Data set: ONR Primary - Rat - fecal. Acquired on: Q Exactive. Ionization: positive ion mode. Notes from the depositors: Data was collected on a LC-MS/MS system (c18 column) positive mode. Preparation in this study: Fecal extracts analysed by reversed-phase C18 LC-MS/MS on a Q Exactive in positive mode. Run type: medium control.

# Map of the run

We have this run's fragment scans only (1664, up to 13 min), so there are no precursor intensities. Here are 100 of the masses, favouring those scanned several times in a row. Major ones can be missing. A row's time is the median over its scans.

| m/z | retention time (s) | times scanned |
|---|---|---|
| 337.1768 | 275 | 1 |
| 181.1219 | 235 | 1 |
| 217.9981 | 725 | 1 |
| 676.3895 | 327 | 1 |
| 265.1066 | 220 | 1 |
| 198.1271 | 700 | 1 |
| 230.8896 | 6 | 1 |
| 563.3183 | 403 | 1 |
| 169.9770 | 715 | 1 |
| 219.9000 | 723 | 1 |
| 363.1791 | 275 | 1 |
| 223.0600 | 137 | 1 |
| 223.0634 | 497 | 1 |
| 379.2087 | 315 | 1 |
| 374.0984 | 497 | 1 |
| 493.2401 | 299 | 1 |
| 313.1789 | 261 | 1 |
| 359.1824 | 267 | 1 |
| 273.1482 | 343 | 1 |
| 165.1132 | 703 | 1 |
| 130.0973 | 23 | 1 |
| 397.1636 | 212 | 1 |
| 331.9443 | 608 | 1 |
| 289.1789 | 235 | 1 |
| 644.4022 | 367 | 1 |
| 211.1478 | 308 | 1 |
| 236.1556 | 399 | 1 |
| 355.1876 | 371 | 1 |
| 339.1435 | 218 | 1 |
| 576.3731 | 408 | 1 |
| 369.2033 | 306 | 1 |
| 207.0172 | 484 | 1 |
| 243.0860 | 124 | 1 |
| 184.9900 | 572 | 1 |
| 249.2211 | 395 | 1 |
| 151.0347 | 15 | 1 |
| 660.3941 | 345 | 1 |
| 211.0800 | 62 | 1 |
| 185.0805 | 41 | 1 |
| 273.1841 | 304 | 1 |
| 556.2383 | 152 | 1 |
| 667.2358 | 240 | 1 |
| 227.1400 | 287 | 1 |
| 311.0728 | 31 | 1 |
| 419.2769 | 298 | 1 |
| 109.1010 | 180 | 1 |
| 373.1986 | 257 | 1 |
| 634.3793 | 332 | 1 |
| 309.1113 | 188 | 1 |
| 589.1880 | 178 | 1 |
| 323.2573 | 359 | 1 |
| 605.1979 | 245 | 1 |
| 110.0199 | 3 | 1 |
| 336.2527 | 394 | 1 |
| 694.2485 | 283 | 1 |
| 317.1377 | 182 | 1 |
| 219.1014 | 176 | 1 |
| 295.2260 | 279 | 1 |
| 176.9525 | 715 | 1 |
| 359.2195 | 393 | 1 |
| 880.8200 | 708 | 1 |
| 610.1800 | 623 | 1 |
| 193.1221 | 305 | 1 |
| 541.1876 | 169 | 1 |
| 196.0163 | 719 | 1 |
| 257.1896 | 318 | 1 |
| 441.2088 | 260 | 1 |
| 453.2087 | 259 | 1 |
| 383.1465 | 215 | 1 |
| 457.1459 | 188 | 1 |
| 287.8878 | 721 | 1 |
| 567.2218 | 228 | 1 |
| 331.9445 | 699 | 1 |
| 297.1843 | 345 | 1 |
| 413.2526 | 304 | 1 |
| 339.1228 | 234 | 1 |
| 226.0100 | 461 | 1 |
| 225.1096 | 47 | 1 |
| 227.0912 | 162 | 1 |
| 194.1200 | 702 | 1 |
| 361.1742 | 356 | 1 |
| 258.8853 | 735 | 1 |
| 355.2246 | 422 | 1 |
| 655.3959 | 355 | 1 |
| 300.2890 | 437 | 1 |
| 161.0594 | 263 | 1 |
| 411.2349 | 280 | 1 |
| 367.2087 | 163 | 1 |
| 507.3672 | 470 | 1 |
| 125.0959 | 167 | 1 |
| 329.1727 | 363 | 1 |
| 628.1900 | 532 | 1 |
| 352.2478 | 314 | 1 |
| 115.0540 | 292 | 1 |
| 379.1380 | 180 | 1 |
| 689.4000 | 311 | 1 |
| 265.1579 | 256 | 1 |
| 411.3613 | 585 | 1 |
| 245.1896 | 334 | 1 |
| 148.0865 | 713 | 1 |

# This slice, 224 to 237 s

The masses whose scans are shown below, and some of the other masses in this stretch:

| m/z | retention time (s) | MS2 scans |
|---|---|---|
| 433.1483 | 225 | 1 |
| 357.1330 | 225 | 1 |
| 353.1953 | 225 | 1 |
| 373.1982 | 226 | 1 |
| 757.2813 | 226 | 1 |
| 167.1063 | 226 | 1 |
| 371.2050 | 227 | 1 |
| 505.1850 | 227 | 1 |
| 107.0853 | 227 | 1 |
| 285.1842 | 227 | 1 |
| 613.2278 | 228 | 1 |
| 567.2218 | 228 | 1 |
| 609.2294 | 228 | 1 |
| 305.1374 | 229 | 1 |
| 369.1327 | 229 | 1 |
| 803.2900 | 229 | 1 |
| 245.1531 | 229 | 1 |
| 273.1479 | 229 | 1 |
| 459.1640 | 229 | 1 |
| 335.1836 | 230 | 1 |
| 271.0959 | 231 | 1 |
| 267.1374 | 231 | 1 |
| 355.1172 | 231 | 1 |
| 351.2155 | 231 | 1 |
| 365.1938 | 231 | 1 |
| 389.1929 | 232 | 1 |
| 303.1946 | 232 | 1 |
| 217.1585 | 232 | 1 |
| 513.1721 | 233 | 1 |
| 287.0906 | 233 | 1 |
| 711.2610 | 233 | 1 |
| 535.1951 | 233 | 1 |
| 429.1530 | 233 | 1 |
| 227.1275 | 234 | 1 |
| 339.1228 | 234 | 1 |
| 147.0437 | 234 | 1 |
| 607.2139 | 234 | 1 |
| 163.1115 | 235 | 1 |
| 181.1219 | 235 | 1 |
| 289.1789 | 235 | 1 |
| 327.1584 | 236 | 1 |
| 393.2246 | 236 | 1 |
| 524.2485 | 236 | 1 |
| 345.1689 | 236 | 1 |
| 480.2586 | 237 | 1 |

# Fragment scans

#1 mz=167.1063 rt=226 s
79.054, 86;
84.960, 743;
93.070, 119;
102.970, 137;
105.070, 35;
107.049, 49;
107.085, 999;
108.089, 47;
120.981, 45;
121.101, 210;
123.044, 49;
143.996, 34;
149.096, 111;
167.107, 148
Ion formula C10H15O2+; adduct and structure open.

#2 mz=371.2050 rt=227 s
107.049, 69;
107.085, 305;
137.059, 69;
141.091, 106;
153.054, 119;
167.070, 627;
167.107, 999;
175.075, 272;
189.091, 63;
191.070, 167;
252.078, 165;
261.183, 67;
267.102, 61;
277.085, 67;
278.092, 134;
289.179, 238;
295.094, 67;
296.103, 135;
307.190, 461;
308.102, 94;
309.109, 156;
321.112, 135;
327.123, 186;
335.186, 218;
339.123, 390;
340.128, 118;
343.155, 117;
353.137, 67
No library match. Tentative formulas, best first: C19H31O7+, score 0.25. Mass differences fit CH2O2 + H2O to 307.190. Fragments with one fitting formula: 167.107 C10H15O2+, 153.054 C8H9O3+, 141.091 C8H13O2+, 107.085 C8H11+, 107.049 C7H7O+.

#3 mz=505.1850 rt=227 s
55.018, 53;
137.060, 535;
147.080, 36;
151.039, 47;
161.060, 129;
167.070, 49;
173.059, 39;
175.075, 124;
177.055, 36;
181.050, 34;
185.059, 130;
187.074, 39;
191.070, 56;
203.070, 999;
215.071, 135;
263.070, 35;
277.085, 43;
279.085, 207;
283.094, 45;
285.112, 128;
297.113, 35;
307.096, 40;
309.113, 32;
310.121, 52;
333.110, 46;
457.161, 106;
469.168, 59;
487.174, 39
Likely formula C29H28O8 ([M+H]+, ion C29H29O8+).

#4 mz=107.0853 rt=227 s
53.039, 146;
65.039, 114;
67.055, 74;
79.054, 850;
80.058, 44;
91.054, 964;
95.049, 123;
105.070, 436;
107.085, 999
Ion formula C8H11+; adduct and structure open.

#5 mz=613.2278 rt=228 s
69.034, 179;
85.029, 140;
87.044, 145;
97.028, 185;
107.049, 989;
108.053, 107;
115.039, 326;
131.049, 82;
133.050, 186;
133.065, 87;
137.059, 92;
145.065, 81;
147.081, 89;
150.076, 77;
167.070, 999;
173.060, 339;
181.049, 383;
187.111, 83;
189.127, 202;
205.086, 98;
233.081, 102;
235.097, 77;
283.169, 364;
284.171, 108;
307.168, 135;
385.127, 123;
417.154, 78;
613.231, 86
Likely formula C32H36O12 ([M+H]+, ion C32H37O12+).

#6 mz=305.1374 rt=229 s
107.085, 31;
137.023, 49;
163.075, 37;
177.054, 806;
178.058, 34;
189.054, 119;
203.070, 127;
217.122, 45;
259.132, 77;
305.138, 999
Ion formula C17H21O5+; adduct and structure open.

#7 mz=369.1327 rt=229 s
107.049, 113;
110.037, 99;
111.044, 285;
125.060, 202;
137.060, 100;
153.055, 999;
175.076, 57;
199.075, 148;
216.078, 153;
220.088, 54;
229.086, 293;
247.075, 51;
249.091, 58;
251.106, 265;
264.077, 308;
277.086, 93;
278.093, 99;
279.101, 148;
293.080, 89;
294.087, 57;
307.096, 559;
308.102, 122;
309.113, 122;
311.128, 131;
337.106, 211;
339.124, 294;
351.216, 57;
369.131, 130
Ion formula C21H21O6+; adduct and structure open.

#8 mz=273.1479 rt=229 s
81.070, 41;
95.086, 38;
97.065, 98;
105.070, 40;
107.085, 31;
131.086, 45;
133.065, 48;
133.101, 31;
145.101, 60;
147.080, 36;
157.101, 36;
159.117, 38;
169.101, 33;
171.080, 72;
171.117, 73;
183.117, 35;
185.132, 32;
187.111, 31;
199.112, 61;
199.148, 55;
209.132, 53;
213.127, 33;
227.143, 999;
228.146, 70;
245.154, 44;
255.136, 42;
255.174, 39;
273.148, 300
Ion formula C17H21O3+; adduct and structure open.

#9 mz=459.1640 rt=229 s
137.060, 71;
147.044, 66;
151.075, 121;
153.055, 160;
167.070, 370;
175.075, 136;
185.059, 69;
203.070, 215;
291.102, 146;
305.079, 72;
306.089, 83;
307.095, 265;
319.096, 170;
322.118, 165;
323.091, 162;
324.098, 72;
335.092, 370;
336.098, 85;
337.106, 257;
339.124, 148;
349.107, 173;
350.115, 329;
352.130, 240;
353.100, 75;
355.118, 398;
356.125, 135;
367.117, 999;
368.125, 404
Ion formula C24H27O9+; adduct and structure open.

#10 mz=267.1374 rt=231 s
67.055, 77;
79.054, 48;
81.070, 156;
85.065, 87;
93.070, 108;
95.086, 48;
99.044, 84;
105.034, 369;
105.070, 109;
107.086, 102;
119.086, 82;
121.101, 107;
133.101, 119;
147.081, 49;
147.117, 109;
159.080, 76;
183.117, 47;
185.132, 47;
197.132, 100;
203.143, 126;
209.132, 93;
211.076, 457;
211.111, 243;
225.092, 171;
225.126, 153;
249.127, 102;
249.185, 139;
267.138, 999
Ion formula C18H19O2+; adduct and structure open.

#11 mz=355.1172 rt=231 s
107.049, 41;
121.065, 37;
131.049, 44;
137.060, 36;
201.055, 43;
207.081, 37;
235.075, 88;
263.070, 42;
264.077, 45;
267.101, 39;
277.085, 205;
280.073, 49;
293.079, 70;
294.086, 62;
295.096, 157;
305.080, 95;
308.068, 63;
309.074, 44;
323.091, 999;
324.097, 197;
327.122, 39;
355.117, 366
Ion formula C20H19O6+; adduct and structure open.

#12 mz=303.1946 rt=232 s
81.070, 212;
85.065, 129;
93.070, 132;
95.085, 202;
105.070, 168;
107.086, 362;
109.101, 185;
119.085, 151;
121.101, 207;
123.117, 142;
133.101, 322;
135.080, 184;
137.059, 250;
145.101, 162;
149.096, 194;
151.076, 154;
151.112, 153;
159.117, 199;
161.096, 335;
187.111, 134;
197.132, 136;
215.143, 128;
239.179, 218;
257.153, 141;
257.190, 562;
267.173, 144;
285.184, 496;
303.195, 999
Ion formula C19H27O3+; adduct and structure open.
Possible structures for C19H26O3 [M+H]+ (probability): Allethrin, C=CCC1=C(C)C(OC(=O)C2C(C=C(C)C)C2(C)C)CC1=O: 14%; other: 86%

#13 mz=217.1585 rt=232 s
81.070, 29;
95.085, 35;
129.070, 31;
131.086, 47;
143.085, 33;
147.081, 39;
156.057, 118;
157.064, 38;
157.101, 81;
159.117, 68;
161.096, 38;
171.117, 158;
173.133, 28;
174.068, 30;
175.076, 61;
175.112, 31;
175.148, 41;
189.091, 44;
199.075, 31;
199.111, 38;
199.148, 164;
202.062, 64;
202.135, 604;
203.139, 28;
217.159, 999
Ion formula C15H21O+; adduct and structure open.

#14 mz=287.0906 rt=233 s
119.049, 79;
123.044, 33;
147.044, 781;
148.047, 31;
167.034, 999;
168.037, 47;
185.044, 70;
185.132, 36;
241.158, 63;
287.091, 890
Level 3: C16H14O5 | [M+H]+ | Sakuranetin or isomer | COc1cc(O)c2c(c1)OC(c1ccc(O)cc1)CC2=O

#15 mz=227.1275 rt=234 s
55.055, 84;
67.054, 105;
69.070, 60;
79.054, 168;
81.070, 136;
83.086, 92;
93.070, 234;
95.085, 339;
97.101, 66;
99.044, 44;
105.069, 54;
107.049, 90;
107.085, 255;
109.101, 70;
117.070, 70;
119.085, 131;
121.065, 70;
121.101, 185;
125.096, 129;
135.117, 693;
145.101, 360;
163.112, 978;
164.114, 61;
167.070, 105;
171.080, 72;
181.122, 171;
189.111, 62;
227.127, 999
Likely formula C12H18O4 ([M+H]+, ion C12H19O4+).

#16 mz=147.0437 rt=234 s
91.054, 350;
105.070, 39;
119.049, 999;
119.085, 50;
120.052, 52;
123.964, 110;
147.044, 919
Ion formula C9H7O2+; adduct and structure open.

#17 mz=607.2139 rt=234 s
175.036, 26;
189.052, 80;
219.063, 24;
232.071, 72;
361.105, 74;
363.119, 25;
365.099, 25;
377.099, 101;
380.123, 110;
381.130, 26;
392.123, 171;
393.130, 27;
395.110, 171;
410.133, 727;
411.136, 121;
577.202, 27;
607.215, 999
Likely formula C31H36O11 ([M+Na]+, ion C31H36NaO11+).
Possible structures for C31H36O11 [M+Na]+ (probability): buddlenol B, COc1cc(C(O)C(CO)Oc2c(OC)cc(C3Oc4c(OC)cc(C=CCO)cc4C3CO)cc2OC)ccc1O: 47%; other: 53%

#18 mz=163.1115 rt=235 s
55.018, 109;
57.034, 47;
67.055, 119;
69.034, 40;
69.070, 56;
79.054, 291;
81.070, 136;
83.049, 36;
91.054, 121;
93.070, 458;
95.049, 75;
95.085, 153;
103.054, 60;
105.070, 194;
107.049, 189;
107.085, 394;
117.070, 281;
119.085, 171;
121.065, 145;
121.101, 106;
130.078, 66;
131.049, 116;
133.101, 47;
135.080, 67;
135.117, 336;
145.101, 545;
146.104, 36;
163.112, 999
Ion formula C11H15O+; adduct and structure open.

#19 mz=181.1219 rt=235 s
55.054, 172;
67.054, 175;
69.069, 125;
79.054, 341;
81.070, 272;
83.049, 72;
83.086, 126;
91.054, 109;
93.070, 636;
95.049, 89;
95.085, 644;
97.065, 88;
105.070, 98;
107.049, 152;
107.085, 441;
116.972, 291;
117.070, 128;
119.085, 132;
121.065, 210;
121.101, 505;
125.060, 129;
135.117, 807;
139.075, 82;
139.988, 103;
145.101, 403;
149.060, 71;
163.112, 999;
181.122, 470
Ion formula C11H17O2+; adduct and structure open.

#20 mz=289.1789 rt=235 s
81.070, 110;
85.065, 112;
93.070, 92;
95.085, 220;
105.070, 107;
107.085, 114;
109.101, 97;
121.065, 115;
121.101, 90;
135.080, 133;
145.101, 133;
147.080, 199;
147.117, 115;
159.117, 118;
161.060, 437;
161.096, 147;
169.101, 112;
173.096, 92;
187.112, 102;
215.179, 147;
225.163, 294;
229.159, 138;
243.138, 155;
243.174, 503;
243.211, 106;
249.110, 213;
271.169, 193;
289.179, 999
Ion formula C18H25O3+; adduct and structure open.

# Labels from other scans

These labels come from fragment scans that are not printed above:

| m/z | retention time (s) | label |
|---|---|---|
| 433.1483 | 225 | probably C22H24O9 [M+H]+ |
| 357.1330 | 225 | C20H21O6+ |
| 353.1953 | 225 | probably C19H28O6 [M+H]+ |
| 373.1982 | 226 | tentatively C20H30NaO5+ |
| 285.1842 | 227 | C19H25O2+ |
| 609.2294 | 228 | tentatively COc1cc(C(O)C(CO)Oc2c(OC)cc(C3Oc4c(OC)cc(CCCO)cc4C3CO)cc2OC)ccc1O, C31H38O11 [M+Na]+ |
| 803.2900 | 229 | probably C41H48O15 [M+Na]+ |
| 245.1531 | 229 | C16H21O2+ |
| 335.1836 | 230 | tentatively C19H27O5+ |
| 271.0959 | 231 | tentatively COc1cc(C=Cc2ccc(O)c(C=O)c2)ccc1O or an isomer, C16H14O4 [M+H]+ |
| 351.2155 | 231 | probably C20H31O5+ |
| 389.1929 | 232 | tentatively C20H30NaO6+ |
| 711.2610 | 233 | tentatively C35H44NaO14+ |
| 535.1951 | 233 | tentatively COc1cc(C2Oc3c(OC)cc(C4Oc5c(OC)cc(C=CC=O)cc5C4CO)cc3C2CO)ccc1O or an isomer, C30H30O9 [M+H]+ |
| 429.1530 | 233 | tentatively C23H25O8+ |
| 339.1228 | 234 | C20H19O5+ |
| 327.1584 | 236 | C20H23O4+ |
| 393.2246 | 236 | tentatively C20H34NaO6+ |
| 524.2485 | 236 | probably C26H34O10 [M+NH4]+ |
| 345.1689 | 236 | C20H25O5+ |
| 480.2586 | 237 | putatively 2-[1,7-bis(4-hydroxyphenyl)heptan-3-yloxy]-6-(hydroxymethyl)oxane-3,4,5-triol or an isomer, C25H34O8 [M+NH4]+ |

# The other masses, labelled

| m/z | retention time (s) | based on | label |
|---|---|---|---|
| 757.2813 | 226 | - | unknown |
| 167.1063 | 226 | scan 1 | C10H15O2+ |
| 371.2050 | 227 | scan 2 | unknown |
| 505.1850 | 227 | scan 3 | probably C29H28O8 [M+H]+ |
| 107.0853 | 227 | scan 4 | C8H11+ |
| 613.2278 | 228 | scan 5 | probably C32H36O12 [M+H]+ |
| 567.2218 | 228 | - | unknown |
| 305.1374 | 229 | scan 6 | C17H21O5+ |
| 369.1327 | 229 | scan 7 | C21H21O6+ |
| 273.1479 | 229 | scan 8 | C17H21O3+ |
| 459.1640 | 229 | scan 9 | C24H27O9+ |
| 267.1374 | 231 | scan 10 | C18H19O2+ |
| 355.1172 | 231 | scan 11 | C20H19O6+ |
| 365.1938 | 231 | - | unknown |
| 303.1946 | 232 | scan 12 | C19H27O3+ |
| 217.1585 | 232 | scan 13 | C15H21O+ |
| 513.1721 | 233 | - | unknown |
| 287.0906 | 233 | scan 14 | tentatively Sakuranetin or an isomer, C16H14O5 [M+H]+ |
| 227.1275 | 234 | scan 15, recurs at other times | probably C12H18O4 [M+H]+ (perhaps background, or a peak's tail) |
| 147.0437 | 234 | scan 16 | C9H7O2+ |
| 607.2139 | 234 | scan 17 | probably C31H36O11 [M+Na]+ |
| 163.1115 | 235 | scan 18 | C11H15O+ |
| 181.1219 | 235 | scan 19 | C11H17O2+ |
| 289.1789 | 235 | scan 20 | C18H25O3+ |